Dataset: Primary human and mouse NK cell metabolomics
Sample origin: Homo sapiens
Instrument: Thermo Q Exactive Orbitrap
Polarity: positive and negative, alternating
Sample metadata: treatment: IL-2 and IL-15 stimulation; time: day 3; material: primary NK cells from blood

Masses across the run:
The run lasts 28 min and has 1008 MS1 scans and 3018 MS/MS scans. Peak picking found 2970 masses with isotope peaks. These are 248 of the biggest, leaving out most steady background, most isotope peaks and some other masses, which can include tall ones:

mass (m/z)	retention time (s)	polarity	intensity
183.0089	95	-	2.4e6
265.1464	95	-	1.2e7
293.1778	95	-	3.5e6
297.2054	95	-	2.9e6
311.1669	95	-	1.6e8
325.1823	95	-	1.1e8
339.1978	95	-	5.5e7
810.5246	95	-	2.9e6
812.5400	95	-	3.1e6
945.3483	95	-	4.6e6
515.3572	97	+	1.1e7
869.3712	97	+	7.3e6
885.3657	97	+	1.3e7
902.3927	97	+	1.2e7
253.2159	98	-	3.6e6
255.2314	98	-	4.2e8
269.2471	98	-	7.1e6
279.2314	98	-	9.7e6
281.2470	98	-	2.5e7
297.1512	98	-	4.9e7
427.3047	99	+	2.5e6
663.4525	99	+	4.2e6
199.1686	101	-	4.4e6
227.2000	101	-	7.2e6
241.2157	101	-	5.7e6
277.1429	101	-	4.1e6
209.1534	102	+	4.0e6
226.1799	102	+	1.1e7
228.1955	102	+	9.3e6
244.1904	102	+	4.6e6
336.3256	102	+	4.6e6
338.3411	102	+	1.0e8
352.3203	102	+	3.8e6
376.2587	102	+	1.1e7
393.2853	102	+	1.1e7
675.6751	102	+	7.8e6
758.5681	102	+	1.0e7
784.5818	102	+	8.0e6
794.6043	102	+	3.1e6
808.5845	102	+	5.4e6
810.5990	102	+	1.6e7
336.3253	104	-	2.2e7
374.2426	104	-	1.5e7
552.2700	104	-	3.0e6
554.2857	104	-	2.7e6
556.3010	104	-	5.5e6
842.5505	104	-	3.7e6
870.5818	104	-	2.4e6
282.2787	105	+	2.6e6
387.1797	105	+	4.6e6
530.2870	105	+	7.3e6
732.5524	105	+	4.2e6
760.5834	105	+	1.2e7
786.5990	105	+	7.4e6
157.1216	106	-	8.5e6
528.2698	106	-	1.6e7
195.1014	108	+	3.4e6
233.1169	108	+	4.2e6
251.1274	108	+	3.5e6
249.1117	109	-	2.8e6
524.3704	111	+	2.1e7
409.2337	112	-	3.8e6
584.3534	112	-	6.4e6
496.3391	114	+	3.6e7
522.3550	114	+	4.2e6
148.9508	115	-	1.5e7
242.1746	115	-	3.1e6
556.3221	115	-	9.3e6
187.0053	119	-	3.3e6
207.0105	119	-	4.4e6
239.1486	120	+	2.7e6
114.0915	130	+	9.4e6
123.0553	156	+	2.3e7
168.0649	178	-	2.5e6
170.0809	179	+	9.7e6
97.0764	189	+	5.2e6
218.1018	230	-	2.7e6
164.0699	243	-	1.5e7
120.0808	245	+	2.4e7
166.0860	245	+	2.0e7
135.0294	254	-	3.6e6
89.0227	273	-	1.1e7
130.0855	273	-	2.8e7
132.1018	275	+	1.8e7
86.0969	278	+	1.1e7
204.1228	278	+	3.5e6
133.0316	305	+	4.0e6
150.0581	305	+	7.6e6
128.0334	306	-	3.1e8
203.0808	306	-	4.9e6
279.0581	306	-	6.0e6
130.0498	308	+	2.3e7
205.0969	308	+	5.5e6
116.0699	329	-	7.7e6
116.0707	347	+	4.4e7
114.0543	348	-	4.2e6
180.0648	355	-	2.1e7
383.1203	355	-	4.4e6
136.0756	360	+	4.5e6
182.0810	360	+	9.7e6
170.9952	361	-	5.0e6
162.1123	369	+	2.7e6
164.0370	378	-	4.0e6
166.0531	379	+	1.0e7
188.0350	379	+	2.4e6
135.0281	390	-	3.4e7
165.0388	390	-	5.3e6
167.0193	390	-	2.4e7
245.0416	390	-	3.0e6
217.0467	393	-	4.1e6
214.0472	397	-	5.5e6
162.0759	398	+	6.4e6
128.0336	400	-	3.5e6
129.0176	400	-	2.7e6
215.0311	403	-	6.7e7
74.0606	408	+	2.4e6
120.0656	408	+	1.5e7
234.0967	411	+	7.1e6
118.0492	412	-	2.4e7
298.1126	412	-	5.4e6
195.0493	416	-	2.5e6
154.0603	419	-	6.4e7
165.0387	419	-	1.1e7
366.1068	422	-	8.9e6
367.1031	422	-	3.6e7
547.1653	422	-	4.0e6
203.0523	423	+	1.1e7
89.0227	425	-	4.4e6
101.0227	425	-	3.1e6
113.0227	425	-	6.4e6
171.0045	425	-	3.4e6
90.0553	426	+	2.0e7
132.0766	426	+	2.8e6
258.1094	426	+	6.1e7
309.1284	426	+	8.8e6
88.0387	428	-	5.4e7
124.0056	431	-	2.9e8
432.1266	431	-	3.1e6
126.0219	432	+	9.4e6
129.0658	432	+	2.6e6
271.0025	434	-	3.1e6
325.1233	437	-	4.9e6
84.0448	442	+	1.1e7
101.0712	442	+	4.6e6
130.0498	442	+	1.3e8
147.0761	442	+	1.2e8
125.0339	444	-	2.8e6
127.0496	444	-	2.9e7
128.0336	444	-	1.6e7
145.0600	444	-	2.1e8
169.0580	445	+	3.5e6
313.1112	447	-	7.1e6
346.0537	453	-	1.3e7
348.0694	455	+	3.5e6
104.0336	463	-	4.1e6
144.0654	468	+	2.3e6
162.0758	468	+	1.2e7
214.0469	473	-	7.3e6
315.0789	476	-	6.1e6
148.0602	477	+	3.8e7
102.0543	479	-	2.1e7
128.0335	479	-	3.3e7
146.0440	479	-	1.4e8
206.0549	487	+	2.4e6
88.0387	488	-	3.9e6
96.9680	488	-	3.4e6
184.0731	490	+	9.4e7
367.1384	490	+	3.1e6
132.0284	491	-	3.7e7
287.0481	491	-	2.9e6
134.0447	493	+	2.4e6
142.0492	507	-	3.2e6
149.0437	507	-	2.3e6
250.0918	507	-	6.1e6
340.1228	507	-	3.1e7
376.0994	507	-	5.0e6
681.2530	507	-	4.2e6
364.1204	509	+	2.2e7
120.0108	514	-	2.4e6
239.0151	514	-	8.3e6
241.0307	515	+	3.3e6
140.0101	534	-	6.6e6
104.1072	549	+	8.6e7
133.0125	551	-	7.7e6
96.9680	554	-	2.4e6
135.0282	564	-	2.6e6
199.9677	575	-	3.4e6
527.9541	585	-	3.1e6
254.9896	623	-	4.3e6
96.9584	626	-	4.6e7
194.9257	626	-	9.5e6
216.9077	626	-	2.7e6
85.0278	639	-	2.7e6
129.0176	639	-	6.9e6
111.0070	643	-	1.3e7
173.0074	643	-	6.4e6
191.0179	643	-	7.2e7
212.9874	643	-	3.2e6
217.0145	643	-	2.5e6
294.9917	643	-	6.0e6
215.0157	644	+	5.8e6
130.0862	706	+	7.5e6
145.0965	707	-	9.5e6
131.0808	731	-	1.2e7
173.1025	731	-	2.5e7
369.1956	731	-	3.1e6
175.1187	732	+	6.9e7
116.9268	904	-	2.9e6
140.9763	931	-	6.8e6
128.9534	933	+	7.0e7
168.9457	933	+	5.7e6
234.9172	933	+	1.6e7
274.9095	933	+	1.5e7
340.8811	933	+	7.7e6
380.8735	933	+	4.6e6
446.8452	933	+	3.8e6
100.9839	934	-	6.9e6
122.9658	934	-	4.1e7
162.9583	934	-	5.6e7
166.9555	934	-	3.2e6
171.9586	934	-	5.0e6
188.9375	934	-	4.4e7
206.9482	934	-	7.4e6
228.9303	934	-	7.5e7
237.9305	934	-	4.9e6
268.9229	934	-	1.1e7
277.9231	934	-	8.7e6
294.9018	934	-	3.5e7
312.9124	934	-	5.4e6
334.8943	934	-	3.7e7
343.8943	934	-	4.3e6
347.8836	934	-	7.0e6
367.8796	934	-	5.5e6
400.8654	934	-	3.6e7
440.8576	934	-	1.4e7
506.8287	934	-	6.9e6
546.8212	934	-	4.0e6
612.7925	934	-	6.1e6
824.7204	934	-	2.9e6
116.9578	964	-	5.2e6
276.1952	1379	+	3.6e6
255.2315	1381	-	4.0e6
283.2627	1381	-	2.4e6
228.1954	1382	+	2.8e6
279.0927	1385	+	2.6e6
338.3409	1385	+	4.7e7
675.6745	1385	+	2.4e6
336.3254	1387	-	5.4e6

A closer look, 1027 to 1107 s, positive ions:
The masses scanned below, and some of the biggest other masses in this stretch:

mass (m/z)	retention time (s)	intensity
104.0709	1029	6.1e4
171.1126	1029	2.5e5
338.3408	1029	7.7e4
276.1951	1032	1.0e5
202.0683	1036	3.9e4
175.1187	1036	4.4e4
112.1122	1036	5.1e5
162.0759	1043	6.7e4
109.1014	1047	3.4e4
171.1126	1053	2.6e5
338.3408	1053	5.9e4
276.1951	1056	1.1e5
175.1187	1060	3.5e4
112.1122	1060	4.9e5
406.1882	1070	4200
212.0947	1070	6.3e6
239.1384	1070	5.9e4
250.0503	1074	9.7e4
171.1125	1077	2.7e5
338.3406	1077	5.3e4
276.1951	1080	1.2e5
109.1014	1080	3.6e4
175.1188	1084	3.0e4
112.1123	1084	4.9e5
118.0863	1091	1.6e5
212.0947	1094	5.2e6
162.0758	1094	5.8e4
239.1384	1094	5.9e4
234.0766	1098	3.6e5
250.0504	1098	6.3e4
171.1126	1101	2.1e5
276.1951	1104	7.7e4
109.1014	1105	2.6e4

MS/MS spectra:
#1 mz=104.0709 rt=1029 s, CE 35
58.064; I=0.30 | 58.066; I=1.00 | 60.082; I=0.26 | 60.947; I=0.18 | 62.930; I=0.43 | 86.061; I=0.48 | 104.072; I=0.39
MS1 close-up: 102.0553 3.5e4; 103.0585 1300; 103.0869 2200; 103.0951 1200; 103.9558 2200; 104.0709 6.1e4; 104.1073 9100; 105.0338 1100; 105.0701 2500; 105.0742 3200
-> C4H10NO2+; most likely C4H9NO2 as [M+H]+. No structure assigned.
Ranked candidates for C4H9NO2 [M+H]+: gamma-Aminobutyric acid, NCCCC(=O)O 0.13 | HBA, CC(O)CC(N)=O 0.08 | 2-aminobutyric acid, CCC(N)C(=O)O 0.04 | something else 0.75
Annotated peaks: 104.072 precursor | 86.061 C4H8NO+ loss of H2O | 60.082 C3H10N+ loss of CO2 | 58.066 C3H8N+ loss of CH2O2

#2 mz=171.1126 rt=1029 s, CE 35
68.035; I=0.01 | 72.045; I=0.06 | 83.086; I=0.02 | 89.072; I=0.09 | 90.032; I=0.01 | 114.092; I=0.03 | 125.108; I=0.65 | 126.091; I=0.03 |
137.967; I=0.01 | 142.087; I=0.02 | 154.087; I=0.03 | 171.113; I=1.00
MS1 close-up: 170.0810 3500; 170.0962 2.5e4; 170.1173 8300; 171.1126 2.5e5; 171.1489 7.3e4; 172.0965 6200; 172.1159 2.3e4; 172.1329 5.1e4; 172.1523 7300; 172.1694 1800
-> Ion formula C8H15N2O2+; adduct and structure open.
Annotated peaks: 171.113 precursor | 154.087 C8H12NO2+ loss of NH3 | 126.091 C7H12NO+ loss of CH3NO | 125.108 C7H13N2+ loss of CH2O2 | 89.072 C3H9N2O+ loss of C5H6O | 72.045 C3H6NO+ loss of C5H9NO

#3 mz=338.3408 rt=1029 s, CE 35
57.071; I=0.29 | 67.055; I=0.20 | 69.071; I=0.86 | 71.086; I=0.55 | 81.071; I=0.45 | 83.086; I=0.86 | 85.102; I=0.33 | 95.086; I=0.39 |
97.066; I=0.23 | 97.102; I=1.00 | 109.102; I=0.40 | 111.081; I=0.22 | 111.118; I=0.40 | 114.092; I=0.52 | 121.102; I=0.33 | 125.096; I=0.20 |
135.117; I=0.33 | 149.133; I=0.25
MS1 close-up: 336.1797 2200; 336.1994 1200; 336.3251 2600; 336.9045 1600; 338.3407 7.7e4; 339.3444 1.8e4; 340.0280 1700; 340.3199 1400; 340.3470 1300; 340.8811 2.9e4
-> C22H43NO, seen as [M+H]+: FA 22:1 amide. Compound class: fatty acid amide.
Annotated peaks: 149.133 C11H17+ | 135.117 C10H15+ | 125.096 C8H13O+ | 121.102 C9H13+ | 114.092 C6H12NO+ | 111.118 C8H15+ | 111.081 C7H11O+ | 109.102 C8H13+ | 97.102 C7H13+ | 97.066 C6H9O+ | 95.086 C7H11+ | 85.102 C6H13+ | 83.086 C6H11+ | 81.071 C6H9+ | 71.086 C5H11+ | 69.071 C5H9+ | 67.055 C5H7+ | 57.071 C4H9+

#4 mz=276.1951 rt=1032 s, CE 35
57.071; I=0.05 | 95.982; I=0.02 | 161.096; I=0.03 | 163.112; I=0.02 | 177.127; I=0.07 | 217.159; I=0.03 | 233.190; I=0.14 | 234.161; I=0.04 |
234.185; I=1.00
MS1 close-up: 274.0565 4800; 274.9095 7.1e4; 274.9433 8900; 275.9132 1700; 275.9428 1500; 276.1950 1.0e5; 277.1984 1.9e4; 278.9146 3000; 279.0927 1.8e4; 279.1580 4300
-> Ion formula C17H26NO2+; adduct and structure open.
Annotated peaks: 234.185 C15H24NO+ loss of C2H2O | 233.190 C16H25O+ loss of HNCO | 177.127 C12H17O+ loss of C5H9NO | 57.071 C4H9+

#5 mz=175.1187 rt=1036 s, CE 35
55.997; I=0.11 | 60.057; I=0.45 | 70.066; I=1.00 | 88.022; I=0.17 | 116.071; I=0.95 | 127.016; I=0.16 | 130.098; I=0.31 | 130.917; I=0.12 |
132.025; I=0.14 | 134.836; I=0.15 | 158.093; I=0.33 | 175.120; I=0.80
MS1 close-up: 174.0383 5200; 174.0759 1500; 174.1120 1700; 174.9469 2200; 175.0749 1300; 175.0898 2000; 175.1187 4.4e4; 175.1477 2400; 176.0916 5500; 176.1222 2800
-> Formula C6H14N4O2, ion [M+H]+. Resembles Arginine (N=C(N)NCCCC(N)C(=O)O) but not peak for peak; possibly an isomer. Belongs to Carboxylic acids and derivatives.
Annotated peaks: 175.120 precursor | 158.093 C6H12N3O2+ loss of NH3 | 130.098 C5H12N3O+ loss of CH3NO | 116.071 C5H10NO2+ loss of CH5N3 | 70.066 C4H8N+

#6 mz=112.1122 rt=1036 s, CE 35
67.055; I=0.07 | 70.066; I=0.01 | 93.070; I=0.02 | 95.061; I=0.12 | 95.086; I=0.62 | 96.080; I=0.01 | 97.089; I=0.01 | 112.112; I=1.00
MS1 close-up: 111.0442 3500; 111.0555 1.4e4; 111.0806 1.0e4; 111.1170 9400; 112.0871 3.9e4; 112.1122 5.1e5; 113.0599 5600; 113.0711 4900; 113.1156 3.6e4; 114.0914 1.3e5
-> Ion formula C7H14N+; adduct and structure open.
Annotated peaks: 112.112 precursor | 95.086 C7H11+ loss of NH3 | 67.055 C5H7+ loss of C2H7N

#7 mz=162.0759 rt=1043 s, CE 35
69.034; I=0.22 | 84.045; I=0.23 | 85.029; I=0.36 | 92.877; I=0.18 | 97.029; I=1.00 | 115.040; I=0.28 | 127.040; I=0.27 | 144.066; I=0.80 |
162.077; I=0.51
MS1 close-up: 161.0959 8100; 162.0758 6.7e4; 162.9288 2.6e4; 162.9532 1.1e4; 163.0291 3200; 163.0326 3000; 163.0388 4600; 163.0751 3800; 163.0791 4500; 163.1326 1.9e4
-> Ion formula C6H12NO4+; adduct and structure open.
Annotated peaks: 162.077 precursor | 144.066 C6H10NO3+ loss of H2O | 127.040 C6H7O3+ loss of H2O + NH3 | 115.040 C5H7O3+ loss of CH5NO | 97.029 C5H5O2+ | 85.029 C4H5O2+ loss of C2H7NO2 | 84.045 C4H6NO+ loss of C2H6O3 | 69.034 C4H5O+ loss of C2H7NO3

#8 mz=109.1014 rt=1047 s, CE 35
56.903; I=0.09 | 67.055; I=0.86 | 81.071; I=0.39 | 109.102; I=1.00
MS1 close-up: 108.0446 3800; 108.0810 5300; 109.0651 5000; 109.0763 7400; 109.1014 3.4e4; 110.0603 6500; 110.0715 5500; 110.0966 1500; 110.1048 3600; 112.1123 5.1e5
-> Ion formula C8H13+; adduct and structure open.
Annotated peaks: 109.102 precursor | 81.071 C6H9+ loss of C2H4 | 67.055 C5H7+ loss of C3H6

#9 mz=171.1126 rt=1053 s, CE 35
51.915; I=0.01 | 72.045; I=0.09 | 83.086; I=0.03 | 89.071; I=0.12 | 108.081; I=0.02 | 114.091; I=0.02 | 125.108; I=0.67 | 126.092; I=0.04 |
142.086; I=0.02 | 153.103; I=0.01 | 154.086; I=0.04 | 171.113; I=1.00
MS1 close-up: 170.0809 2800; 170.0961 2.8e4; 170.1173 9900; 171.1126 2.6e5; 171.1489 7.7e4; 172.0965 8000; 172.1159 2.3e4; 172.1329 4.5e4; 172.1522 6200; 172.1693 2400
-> Ion formula C8H15N2O2+; adduct and structure open.
Annotated peaks: 171.113 precursor | 154.086 C8H12NO2+ loss of NH3 | 126.092 C7H12NO+ loss of CH3NO | 125.108 C7H13N2+ loss of CH2O2 | 89.071 C3H9N2O+ loss of C5H6O | 83.086 C6H11+ loss of C2H4N2O2 | 72.045 C3H6NO+ loss of C5H9NO

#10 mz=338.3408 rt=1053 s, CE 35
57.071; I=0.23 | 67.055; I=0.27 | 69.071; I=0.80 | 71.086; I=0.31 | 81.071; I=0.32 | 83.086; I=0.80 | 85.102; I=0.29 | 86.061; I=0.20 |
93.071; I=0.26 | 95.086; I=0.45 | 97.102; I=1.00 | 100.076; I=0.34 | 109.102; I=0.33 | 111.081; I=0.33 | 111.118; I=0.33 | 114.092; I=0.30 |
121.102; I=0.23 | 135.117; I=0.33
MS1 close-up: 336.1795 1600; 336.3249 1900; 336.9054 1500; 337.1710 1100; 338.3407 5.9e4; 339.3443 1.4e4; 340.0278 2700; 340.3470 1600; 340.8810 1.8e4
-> [M+H]+ of C22H43NO. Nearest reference: FA 22:1 amide; the fit is partial. Class: fatty acid amide.
Annotated peaks: 135.117 C10H15+ | 121.102 C9H13+ | 114.092 C6H12NO+ | 111.118 C8H15+ | 111.081 C7H11O+ | 109.102 C8H13+ | 100.076 C5H10NO+ | 97.102 C7H13+ | 95.086 C7H11+ | 93.071 C7H9+ | 86.061 C4H8NO+ | 85.102 C6H13+ | 83.086 C6H11+ | 81.071 C6H9+ | 71.086 C5H11+ | 69.071 C5H9+ | 67.055 C5H7+ | 57.071 C4H9+

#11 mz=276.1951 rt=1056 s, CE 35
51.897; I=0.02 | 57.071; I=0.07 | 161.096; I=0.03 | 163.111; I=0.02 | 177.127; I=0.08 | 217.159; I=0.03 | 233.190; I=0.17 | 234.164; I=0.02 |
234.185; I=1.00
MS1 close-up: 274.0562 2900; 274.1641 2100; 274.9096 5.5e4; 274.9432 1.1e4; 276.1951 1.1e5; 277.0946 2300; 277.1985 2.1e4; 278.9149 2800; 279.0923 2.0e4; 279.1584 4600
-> Ion formula C17H26NO2+; adduct and structure open.
Annotated peaks: 234.185 C15H24NO+ loss of C2H2O | 233.190 C16H25O+ loss of HNCO | 177.127 C12H17O+ loss of C5H9NO | 57.071 C4H9+

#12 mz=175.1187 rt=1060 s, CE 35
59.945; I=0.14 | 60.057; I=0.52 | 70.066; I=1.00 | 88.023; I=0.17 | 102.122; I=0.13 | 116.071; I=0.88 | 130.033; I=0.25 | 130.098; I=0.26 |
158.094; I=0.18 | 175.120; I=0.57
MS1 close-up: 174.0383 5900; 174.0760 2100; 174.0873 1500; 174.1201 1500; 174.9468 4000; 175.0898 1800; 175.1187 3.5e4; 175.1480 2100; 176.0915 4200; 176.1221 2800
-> C6H14N4O2, seen as [M+H]+. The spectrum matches Arginine, N=C(N)NCCCC(N)C(=O)O (MSI level 2). Compound class: Carboxylic acids and derivatives.
Annotated peaks: 175.120 precursor | 158.094 C6H12N3O2+ loss of NH3 | 130.098 C5H12N3O+ loss of CH3NO | 116.071 C5H10NO2+ loss of CH5N3 | 70.066 C4H8N+

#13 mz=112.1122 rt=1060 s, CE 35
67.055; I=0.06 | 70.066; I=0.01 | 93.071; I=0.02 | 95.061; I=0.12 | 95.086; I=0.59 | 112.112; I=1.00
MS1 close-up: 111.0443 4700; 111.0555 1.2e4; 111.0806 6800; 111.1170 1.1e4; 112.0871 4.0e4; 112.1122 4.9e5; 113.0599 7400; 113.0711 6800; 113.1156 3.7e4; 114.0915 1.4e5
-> Ion formula C7H14N+; adduct and structure open.
Annotated peaks: 112.112 precursor | 95.086 C7H11+ loss of NH3 | 67.055 C5H7+ loss of C2H7N

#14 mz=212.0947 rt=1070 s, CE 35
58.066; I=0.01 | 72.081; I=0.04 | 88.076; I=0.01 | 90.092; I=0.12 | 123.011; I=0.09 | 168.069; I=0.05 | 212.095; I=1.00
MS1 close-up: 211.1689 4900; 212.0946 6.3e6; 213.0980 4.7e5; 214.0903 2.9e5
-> Ion formula C7H18NO4S+; adduct and structure open. Likely class: Organic sulfonic acids and derivatives.
Annotated peaks: 212.095 precursor | 168.069 C5H14NO3S+ loss of C2H4O | 123.011 C3H7O3S+ loss of C4H11NO | 90.092 C4H12NO+ | 88.076 C4H10NO+ | 72.081 C4H10N+ | 58.066 C3H8N+

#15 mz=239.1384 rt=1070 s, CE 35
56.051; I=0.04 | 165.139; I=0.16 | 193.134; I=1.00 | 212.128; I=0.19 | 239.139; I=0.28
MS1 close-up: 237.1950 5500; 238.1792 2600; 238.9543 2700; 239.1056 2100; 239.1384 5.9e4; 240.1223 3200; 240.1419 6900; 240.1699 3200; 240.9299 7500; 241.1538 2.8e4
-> Ion formula C12H19N2O3+; adduct and structure open. Likely class: Carboxylic acids and derivatives.
Ranked candidates for C12H18N2O3 [M+H]+: O=C(O)C1C2CNCC(C2)C2CCCC(=O)N21 0.04 | 2-amino-6-(2-formyl-5-methylpyrrol-1-yl)hexanoic acid, Cc1ccc(C=O)n1CCCCC(N)C(=O)O (in silico) 0.04 | O=C(O)C1CC2(CN1)CC1(CCCC1)NC2=O 0.03 | something else 0.89
Annotated peaks: 239.139 precursor | 212.128 C11H18NO3+ loss of HCN | 193.134 C11H17N2O+ loss of CH2O2 | 165.139 C10H17N2+ loss of C2H2O3 | 56.051 C3H6N+

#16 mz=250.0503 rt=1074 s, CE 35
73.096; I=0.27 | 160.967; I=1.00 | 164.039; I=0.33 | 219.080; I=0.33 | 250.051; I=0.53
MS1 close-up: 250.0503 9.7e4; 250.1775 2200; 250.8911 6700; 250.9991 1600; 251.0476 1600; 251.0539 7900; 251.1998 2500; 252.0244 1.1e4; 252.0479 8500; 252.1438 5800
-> Ion formula C7H17KNO4S+; adduct and structure open. Another ion of the same compound would help confirm this.
Annotated peaks: 250.051 precursor | 164.039 C5H10NO3S+ | 160.967 C3H6KO3S+ loss of C4H11NO

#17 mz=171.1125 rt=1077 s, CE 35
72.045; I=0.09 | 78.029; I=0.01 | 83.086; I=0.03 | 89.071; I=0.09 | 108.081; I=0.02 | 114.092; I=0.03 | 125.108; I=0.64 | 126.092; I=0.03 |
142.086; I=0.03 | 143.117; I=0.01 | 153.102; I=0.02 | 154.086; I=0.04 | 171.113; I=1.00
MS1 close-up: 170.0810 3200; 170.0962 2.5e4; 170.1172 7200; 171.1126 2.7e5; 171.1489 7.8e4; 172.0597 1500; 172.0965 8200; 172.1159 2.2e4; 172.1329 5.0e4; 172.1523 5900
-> Ion formula C8H15N2O2+; adduct and structure open.
Annotated peaks: 171.113 precursor | 154.086 C8H12NO2+ loss of NH3 | 142.086 C7H12NO2+ loss of CH3N | 126.092 C7H12NO+ loss of CH3NO | 125.108 C7H13N2+ loss of CH2O2 | 114.092 C6H12NO+ loss of C2H3NO | 89.071 C3H9N2O+ loss of C5H6O | 83.086 C6H11+ loss of C2H4N2O2 | 72.045 C3H6NO+ loss of C5H9NO

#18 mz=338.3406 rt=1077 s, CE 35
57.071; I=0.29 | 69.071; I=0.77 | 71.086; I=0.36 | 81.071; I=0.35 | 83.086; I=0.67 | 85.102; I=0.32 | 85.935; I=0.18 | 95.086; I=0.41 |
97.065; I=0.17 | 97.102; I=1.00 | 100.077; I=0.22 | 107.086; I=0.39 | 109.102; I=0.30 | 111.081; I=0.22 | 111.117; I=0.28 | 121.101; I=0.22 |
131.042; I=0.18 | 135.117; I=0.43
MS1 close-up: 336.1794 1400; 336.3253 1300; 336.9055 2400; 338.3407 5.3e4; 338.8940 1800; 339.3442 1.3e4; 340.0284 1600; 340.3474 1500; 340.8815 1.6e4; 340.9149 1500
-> Tentative: FA 22:1 amide (C22H43NO, [M+H]+). Double-bond position and branching are not determined. Class: fatty acid amide.
Annotated peaks: 135.117 C10H15+ | 121.101 C9H13+ | 111.117 C8H15+ | 111.081 C7H11O+ | 109.102 C8H13+ | 107.086 C8H11+ | 100.077 C5H10NO+ | 97.102 C7H13+ | 97.065 C6H9O+ | 95.086 C7H11+ | 85.102 C6H13+ | 83.086 C6H11+ | 81.071 C6H9+ | 71.086 C5H11+ | 69.071 C5H9+ | 57.071 C4H9+

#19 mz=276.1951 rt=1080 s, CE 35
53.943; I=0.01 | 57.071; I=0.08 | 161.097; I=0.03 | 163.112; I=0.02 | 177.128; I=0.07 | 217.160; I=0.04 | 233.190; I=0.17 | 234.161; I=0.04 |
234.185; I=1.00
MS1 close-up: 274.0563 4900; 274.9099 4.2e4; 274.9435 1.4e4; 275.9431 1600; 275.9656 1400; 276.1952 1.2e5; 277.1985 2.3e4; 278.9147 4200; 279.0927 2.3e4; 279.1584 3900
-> Ion formula C17H26NO2+; adduct and structure open.
Annotated peaks: 234.185 C15H24NO+ loss of C2H2O | 233.190 C16H25O+ loss of HNCO | 177.128 C12H17O+ loss of C5H9NO | 57.071 C4H9+

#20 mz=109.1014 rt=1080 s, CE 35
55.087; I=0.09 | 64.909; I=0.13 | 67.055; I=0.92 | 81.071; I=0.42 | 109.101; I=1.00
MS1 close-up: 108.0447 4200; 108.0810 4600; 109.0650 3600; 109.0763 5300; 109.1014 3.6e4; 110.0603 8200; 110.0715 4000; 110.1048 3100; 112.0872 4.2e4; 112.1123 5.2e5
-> Ion formula C8H13+; adduct and structure open.
Annotated peaks: 109.101 precursor | 81.071 C6H9+ loss of C2H4 | 67.055 C5H7+ loss of C3H6

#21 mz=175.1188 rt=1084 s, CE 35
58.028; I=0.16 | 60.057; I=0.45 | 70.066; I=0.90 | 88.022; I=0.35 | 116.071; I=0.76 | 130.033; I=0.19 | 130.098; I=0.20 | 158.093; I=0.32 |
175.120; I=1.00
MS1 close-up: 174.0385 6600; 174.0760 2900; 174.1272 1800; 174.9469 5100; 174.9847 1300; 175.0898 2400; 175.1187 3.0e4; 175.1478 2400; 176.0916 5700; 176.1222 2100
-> Putatively Arginine (C6H14N4O2, [M+H]+): N=C(N)NCCCC(N)C(=O)O. (Organic acids and derivatives / Carboxylic acids and derivatives).
Annotated peaks: 175.120 precursor | 158.093 C6H12N3O2+ loss of NH3 | 130.098 C5H12N3O+ loss of CH3NO | 116.071 C5H10NO2+ loss of CH5N3 | 70.066 C4H8N+

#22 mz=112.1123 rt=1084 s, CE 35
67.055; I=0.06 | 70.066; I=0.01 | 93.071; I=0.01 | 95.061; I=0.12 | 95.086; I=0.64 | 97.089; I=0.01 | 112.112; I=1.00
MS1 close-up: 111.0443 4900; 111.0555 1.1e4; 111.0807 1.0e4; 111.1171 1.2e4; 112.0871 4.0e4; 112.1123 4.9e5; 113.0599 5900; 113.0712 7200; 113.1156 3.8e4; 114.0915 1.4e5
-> Ion formula C7H14N+; adduct and structure open.
Annotated peaks: 112.112 precursor | 95.086 C7H11+ loss of NH3 | 67.055 C5H7+ loss of C2H7N

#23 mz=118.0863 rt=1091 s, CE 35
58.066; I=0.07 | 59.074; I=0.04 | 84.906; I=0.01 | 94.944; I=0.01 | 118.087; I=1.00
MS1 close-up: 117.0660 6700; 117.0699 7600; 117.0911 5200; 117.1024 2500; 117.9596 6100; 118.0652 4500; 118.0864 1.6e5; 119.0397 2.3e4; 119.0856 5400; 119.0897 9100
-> Ion formula C5H12NO2+; adduct and structure open. Likely class: Carboxylic acids and derivatives.
Annotated peaks: 118.087 precursor | 58.066 C3H8N+ loss of C2H4O2

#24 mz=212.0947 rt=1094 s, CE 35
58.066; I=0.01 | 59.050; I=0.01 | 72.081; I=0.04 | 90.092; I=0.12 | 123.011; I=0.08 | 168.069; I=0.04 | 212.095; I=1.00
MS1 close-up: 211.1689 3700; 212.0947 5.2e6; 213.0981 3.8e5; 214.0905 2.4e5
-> Ion formula C7H18NO4S+; adduct and structure open. Likely class: Organic sulfonic acids and derivatives.
Annotated peaks: 212.095 precursor | 168.069 C5H14NO3S+ loss of C2H4O | 123.011 C3H7O3S+ loss of C4H11NO | 90.092 C4H12NO+ | 72.081 C4H10N+ | 59.050 C3H7O+ | 58.066 C3H8N+

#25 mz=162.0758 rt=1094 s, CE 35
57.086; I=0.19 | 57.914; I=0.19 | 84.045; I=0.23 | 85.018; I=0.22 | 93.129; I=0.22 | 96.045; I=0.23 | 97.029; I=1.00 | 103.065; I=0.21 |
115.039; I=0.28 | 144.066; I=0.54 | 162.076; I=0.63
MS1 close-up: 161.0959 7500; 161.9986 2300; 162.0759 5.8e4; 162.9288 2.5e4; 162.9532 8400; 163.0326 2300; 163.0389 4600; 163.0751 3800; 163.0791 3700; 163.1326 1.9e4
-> Ion formula C6H12NO4+; adduct and structure open.
Ranked candidates: 8-oxa-6-azabicyclo[3.2.1]octane-2,3,4-triol, OC1C2CNC(O2)C(O)C1O as [M+H]+ 0.10 | Glucosamine, NC1C(O)OC(CO)C(O)C1O as [M+H-H2O]+ 0.06 | O=C1C(CO)CNC(O)C1O as [M+H]+ (in silico) 0.04 | something else 0.80
Annotated peaks: 162.076 precursor | 144.066 C6H10NO3+ loss of H2O | 115.039 C5H7O3+ loss of CH5NO | 97.029 C5H5O2+ | 96.045 C5H6NO+ | 84.045 C4H6NO+ loss of C2H6O3

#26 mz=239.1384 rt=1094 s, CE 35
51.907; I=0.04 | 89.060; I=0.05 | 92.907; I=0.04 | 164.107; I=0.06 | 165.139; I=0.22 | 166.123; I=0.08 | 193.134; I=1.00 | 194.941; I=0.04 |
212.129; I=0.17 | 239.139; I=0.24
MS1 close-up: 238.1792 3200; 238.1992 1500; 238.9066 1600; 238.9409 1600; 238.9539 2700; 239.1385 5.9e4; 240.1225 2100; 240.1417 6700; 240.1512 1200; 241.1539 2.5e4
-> Ion formula C12H19N2O3+; adduct and structure open. Likely class: Carboxylic acids and derivatives.
Ranked candidates for C12H18N2O3 [M+H]+: O=C(O)C1C2CNCC(C2)C2CCCC(=O)N21 0.04 | 2-amino-6-(2-formyl-5-methylpyrrol-1-yl)hexanoic acid, Cc1ccc(C=O)n1CCCCC(N)C(=O)O (in silico) 0.04 | O=C(O)C1CC2(CN1)CC1(CCCC1)NC2=O 0.03 | something else 0.89
Annotated peaks: 239.139 precursor | 212.129 C11H18NO3+ loss of HCN | 193.134 C11H17N2O+ loss of CH2O2 | 166.123 C10H16NO+ loss of C2H3NO2 | 165.139 C10H17N2+ loss of C2H2O3 | 164.107 C10H14NO+ loss of C2H5NO2

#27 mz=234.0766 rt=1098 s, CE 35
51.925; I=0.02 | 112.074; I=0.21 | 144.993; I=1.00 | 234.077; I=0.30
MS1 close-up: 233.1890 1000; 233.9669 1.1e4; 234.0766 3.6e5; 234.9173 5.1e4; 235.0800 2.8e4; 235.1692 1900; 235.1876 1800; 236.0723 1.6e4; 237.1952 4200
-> Best ion formula, uncertain: C7H17NNaO4S+.
Ranked candidates for C7H17NO4S [M+Na]+: C[N+](C)(CCO)CCCS(=O)(=O)[O-] 0.11 | something else 0.89
Annotated peaks: 234.077 precursor | 144.993 C3H6NaO3S+ loss of C4H11NO | 112.074 C4H11NNaO+

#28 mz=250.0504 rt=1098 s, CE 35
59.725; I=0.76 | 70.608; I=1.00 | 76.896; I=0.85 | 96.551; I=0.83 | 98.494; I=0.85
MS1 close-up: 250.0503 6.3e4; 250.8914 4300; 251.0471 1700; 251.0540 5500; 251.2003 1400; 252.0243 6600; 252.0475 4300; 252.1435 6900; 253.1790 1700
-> Ion formula C7H17KNO4S+; adduct and structure open. Another ion of the same compound would help confirm this. Much of the strong signal is not assigned to this ion.

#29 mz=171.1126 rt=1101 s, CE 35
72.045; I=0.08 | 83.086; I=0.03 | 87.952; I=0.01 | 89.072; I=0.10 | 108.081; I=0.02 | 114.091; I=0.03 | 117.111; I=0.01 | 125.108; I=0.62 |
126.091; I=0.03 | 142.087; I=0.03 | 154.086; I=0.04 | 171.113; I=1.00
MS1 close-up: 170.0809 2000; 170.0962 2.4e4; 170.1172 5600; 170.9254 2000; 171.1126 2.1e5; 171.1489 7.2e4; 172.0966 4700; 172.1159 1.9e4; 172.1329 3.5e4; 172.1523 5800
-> Ion formula C8H15N2O2+; adduct and structure open.
Annotated peaks: 171.113 precursor | 154.086 C8H12NO2+ loss of NH3 | 142.087 C7H12NO2+ loss of CH3N | 126.091 C7H12NO+ loss of CH3NO | 125.108 C7H13N2+ loss of CH2O2 | 114.091 C6H12NO+ loss of C2H3NO | 89.072 C3H9N2O+ loss of C5H6O | 83.086 C6H11+ loss of C2H4N2O2 | 72.045 C3H6NO+ loss of C5H9NO

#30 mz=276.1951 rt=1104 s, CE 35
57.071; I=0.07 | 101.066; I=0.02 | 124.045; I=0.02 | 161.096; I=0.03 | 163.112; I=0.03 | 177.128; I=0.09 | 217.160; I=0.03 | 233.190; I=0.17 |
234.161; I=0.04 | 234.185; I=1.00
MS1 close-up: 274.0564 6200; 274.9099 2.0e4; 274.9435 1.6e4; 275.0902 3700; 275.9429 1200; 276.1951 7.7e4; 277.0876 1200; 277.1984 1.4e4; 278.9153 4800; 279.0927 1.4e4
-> Ion formula C17H26NO2+; adduct and structure open.
Annotated peaks: 234.185 C15H24NO+ loss of C2H2O | 233.190 C16H25O+ loss of HNCO | 177.128 C12H17O+ loss of C5H9NO | 57.071 C4H9+

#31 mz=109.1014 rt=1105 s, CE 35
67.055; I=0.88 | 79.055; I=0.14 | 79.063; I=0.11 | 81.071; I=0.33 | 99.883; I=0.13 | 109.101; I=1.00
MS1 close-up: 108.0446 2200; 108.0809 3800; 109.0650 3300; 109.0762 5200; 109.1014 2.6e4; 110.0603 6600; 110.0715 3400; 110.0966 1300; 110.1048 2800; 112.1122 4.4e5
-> Ion formula C8H13+; adduct and structure open.
Annotated peaks: 109.101 precursor | 81.071 C6H9+ loss of C2H4 | 79.055 C6H7+ loss of C2H6 | 67.055 C5H7+ loss of C3H6

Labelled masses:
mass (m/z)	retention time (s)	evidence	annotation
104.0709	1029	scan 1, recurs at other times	probably C4H9NO2 [M+H]+ (perhaps background, or a peak's tail)
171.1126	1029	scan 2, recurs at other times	C8H15N2O2+ (perhaps background, or a peak's tail)
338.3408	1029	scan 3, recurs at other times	putatively FA 22:1 amide, C22H43NO [M+H]+, usually a lab contaminant (perhaps background, or a peak's tail)
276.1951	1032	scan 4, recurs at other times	C17H26NO2+ (perhaps background, or a peak's tail)
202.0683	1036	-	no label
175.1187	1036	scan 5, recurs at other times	tentatively Arginine or an isomer, C6H14N4O2 [M+H]+ (perhaps background, or a peak's tail)
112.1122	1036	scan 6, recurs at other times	C7H14N+ (perhaps background, or a peak's tail)
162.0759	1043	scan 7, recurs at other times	C6H12NO4+ (perhaps background, or a peak's tail)
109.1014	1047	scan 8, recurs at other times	C8H13+ (perhaps background, or a peak's tail)
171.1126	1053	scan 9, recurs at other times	C8H15N2O2+ (perhaps background, or a peak's tail)
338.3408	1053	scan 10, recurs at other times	tentatively FA 22:1 amide or an isomer, C22H43NO [M+H]+, usually a lab contaminant (perhaps background, or a peak's tail)
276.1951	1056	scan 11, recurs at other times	C17H26NO2+ (perhaps background, or a peak's tail)
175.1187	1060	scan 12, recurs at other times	putatively Arginine, C6H14N4O2 [M+H]+ (perhaps background, or a peak's tail)
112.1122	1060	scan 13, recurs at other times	C7H14N+ (perhaps background, or a peak's tail)
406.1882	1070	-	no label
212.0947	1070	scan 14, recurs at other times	C7H18NO4S+ (perhaps background, or a peak's tail)
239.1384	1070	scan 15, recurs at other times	C12H19N2O3+ (perhaps background, or a peak's tail)
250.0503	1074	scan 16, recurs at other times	probably C7H17KNO4S+ (perhaps background, or a peak's tail)
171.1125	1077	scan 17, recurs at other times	C8H15N2O2+ (perhaps background, or a peak's tail)
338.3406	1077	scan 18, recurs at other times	tentatively FA 22:1 amide or an isomer, C22H43NO [M+H]+, usually a lab contaminant (perhaps background, or a peak's tail)
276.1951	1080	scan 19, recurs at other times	C17H26NO2+ (perhaps background, or a peak's tail)
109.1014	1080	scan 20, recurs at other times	C8H13+ (perhaps background, or a peak's tail)
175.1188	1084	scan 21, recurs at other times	putatively Arginine, C6H14N4O2 [M+H]+ (perhaps background, or a peak's tail)
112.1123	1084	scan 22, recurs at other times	C7H14N+ (perhaps background, or a peak's tail)
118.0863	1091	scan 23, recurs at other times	C5H12NO2+ (perhaps background, or a peak's tail)
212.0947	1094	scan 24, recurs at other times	C7H18NO4S+ (perhaps background, or a peak's tail)
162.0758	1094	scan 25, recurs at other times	C6H12NO4+ (perhaps background, or a peak's tail)
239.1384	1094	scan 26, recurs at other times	C12H19N2O3+ (perhaps background, or a peak's tail)
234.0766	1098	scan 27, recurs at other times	tentatively C7H17NNaO4S+ (perhaps background, or a peak's tail)
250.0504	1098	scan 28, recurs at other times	probably C7H17KNO4S+ (the spectrum may be mixed) (perhaps background, or a peak's tail)
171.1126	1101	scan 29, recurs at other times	C8H15N2O2+ (perhaps background, or a peak's tail)
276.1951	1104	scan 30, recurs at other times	C17H26NO2+ (perhaps background, or a peak's tail)
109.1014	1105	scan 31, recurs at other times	C8H13+ (perhaps background, or a peak's tail)